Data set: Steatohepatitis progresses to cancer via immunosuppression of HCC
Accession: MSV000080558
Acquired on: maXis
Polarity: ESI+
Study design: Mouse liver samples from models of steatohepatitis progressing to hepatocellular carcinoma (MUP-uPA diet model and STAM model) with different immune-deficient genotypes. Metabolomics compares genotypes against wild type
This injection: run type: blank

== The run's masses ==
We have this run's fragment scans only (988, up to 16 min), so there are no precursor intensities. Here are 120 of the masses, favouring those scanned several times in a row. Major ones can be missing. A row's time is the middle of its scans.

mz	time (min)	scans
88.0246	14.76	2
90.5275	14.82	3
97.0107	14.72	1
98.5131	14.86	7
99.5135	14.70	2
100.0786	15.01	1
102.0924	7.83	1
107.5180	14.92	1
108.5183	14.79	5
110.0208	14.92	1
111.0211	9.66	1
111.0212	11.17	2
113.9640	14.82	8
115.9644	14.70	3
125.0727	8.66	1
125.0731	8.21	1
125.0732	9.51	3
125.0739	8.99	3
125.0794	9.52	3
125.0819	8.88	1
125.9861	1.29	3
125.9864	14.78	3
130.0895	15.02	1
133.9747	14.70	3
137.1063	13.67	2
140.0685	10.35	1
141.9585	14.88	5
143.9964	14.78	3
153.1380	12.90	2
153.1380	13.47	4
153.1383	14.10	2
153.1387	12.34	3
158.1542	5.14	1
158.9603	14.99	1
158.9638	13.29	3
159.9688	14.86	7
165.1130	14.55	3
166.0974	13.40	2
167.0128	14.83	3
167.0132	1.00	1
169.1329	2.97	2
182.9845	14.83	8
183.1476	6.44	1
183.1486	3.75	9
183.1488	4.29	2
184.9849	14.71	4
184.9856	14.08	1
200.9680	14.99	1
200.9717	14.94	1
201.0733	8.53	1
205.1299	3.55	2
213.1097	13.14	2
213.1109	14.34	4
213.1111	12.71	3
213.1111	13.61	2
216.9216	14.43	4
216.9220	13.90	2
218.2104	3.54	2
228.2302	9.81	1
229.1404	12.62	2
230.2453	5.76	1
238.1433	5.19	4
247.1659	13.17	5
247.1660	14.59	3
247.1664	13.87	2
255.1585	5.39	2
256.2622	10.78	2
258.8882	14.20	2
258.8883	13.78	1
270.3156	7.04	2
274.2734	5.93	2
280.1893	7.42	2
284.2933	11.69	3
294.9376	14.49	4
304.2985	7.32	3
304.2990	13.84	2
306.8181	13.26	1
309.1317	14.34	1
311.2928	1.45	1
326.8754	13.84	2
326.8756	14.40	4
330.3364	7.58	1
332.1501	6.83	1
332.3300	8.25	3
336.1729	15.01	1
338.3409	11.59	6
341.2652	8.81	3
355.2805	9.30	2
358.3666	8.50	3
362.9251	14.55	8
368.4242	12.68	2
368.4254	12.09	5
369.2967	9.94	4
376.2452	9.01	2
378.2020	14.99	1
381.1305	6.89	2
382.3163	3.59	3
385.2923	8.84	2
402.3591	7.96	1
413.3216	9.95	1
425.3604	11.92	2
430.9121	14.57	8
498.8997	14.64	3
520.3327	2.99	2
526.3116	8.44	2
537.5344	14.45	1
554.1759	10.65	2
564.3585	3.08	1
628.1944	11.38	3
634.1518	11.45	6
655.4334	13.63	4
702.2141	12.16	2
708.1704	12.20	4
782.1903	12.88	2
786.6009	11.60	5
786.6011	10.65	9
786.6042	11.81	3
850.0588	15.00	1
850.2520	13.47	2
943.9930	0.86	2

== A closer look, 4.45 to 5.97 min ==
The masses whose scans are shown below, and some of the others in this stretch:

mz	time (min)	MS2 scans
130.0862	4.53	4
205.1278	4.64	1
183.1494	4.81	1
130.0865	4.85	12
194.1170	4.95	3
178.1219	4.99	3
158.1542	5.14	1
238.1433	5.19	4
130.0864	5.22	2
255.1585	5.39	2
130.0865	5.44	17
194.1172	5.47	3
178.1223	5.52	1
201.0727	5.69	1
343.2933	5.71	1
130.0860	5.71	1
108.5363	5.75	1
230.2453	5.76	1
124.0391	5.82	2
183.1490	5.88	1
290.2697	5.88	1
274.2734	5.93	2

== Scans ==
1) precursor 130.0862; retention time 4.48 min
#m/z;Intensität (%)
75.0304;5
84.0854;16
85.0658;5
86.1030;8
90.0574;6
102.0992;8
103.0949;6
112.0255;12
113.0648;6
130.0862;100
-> Tentative composition C6H12NO2+.

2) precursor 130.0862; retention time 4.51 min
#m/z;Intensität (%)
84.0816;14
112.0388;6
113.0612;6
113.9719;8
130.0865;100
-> C6H12NO2+; most likely C6H11NO2 as [M+H]+. No structure assigned. Class: Carboxylic acids and derivatives.
Possible structures for C6H11NO2 [M+H]+ (probability):
  cycloleucine, NC1(C(=O)O)CCCC1: 9%
  Pipecolic acid, O=C(O)C1CCCCN1: 4%
  3-amino-2-methylpent-3-enoic acid, CC=C(N)C(C)C(=O)O: 4%
  2-amino-3-methylpent-3-enoic acid, CC=C(C)C(N)C(=O)O: 3%
  something else: 80%
Peak formulas, by exact mass:
  130.0865 = C6H12NO2+ (precursor)
  113.0612 = C6H9O2+ loss of NH3
  84.0816 = C5H10N+ loss of CH2O2

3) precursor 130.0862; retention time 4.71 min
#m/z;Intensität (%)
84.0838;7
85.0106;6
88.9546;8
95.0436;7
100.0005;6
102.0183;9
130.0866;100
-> Composition C6H12NO2+; not identified further.

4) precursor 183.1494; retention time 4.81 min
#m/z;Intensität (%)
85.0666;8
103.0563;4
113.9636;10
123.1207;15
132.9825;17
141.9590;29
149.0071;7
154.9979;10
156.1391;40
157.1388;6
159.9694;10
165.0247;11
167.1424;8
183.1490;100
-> Composition C10H19N2O+; not identified further. A better scan would help confirm this.

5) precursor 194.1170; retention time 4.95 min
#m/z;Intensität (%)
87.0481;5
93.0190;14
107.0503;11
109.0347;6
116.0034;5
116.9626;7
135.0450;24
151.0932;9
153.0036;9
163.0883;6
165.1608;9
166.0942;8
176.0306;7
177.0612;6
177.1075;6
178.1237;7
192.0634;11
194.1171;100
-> Tentative composition C11H16NO2+.

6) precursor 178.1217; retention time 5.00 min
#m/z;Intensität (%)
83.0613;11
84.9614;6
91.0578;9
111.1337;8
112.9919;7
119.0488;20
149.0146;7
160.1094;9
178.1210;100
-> Tentative composition C11H16NO+.

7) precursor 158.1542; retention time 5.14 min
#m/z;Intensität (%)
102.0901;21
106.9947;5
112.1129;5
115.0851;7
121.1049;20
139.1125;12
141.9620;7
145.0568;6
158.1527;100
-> Tentative composition C9H20NO+.

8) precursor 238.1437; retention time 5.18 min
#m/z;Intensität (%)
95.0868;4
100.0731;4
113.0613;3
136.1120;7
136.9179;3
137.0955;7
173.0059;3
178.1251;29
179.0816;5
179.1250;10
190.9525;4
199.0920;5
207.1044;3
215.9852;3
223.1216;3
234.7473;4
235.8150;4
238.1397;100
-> Fragments with one fitting formula: 113.0613 C6H9O2+, 95.0868 C7H11+. Formula: undetermined. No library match.

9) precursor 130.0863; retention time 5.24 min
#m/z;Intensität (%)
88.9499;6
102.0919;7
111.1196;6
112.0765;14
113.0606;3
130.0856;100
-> Composition C6H12NO2+; not identified further.
Possible structures for C6H11NO2 [M+H]+ (probability):
  5-hydroxy-3,4-dimethylpyrrolidin-2-one, CC1C(=O)NC(O)C1C: 9%
  3-hydroxy-3,4-dimethylpyrrolidin-2-one, CC1CNC(=O)C1(C)O: 4%
  N-(2-oxopentyl)formamide, CCCC(=O)CNC=O: 4%
  something else: 83%
Peak formulas, by exact mass:
  130.0856 = C6H12NO2+ (precursor)
  113.0606 = C6H9O2+ loss of NH3
  112.0765 = C6H10NO+ loss of H2O
  102.0919 = C5H12NO+ loss of CO

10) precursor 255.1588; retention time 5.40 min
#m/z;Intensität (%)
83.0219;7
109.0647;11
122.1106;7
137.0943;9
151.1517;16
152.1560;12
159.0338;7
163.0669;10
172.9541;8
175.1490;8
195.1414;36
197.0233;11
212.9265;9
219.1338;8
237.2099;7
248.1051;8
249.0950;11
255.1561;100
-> Tentative composition C14H23O4+. A better scan would help confirm this.

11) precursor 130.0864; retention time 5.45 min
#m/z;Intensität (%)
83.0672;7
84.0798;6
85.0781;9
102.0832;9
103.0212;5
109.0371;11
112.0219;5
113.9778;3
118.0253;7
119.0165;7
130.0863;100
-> Composition C6H12NO2+; not identified further.

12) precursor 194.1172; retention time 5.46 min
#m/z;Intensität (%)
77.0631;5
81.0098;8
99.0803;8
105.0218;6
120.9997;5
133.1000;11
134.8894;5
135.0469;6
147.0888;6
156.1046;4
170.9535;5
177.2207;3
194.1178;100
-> Tentative composition C11H16NO2+.

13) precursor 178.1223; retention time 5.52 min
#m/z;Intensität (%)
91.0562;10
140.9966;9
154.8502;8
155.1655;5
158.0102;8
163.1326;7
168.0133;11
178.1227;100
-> Tentative composition C11H16NO+. A better scan would help confirm this.

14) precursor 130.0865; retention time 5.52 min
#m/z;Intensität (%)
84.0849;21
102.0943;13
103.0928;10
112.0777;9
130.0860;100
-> Composition C6H12NO2+; not identified further.

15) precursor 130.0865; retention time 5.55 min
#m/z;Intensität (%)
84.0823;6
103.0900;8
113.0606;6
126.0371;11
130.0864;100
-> Composition C6H12NO2+; not identified further.

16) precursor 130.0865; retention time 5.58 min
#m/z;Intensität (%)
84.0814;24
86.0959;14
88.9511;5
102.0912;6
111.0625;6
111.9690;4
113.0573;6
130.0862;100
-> Composition C6H12NO2+; not identified further.
Peak formulas, by exact mass:
  130.0862 = C6H12NO2+ (precursor)
  102.0912 = C5H12NO+ loss of CO
  86.0959 = C5H12N+ loss of CO2
  84.0814 = C5H10N+ loss of CH2O2

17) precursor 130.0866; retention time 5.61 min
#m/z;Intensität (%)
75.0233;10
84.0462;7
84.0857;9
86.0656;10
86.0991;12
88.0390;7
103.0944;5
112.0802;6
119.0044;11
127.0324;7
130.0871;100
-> C6H12NO2+; most likely C6H11NO2 as [M+H]+. No structure assigned.

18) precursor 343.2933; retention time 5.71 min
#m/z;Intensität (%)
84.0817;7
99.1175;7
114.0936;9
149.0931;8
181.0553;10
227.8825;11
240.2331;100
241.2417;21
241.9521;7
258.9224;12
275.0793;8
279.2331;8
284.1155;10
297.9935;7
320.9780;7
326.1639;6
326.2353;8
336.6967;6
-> Tentative composition C19H39N2O3+.
Peak formulas, by exact mass:
  279.2331 = C18H31O2+
  240.2331 = C15H30NO+
  149.0931 = C5H13N2O3+
  99.1175 = C7H15+
  84.0817 = C5H10N+

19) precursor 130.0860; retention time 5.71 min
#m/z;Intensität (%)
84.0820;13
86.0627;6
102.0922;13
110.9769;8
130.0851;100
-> C6H12NO2+; most likely C6H11NO2 as [M+H]+. No structure assigned.
Peak formulas, by exact mass:
  130.0851 = C6H12NO2+ (precursor)
  102.0922 = C5H12NO+ loss of CO
  84.0820 = C5H10N+ loss of CH2O2

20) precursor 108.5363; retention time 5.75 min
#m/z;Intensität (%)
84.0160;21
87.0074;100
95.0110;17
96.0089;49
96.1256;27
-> Formula: undetermined. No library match.

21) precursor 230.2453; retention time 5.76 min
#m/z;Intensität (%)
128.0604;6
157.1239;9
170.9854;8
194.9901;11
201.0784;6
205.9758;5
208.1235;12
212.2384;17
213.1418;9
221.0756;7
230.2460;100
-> Tentative composition C14H32NO+. A better scan would help confirm this.

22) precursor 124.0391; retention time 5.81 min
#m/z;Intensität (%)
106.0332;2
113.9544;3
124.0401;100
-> Composition C6H6NO2+; not identified further. A better scan would help confirm this.

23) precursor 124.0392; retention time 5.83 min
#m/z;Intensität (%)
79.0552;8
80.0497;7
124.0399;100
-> Composition C6H6NO2+; not identified further. A better scan would help confirm this.

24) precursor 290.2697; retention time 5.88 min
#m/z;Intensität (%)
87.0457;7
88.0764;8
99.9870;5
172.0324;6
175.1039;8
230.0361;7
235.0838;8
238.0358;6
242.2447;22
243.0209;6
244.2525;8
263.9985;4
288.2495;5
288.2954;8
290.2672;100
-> Tentative composition C16H36NO3+. A better scan would help confirm this.

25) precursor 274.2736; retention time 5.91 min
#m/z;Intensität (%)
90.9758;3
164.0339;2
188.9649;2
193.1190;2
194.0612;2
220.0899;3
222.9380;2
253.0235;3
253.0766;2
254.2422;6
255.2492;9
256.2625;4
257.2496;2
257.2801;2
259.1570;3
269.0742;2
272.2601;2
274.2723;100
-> Tentative composition C16H36NO2+. A better scan would help confirm this.

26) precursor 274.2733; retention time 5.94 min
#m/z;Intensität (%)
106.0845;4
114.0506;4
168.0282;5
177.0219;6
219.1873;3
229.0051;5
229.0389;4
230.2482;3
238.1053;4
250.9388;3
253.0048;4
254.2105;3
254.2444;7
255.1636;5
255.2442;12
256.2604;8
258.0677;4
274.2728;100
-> Tentative composition C16H36NO2+. A better scan would help confirm this.

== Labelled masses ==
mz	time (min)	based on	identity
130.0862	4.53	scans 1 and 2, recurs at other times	probably C6H11NO2 [M+H]+ (perhaps background, or a peak's tail)
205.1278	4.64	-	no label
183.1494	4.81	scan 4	probably C10H19N2O+
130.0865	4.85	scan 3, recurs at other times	probably C6H12NO2+ (perhaps background, or a peak's tail)
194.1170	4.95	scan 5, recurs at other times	tentatively C11H16NO2+ (perhaps background, or a peak's tail)
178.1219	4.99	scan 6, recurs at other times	tentatively C11H16NO+ (perhaps background, or a peak's tail)
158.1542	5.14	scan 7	tentatively C9H20NO+
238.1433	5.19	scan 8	no label
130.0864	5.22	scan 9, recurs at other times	C6H12NO2+ (perhaps background, or a peak's tail)
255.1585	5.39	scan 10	tentatively C14H23O4+
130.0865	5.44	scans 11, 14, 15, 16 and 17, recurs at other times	probably C6H11NO2 [M+H]+ (perhaps background, or a peak's tail)
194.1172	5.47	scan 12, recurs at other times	tentatively C11H16NO2+ (perhaps background, or a peak's tail)
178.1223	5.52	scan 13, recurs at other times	tentatively C11H16NO+ (perhaps background, or a peak's tail)
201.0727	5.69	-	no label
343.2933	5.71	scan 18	tentatively C19H39N2O3+
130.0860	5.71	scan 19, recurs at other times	probably C6H11NO2 [M+H]+ (perhaps background, or a peak's tail)
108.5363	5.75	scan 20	no label
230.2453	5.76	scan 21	tentatively C14H32NO+
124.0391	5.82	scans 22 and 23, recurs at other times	probably C6H6NO2+ (perhaps background, or a peak's tail)
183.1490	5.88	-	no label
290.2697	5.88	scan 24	tentatively C16H36NO3+
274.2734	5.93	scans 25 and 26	tentatively C16H36NO2+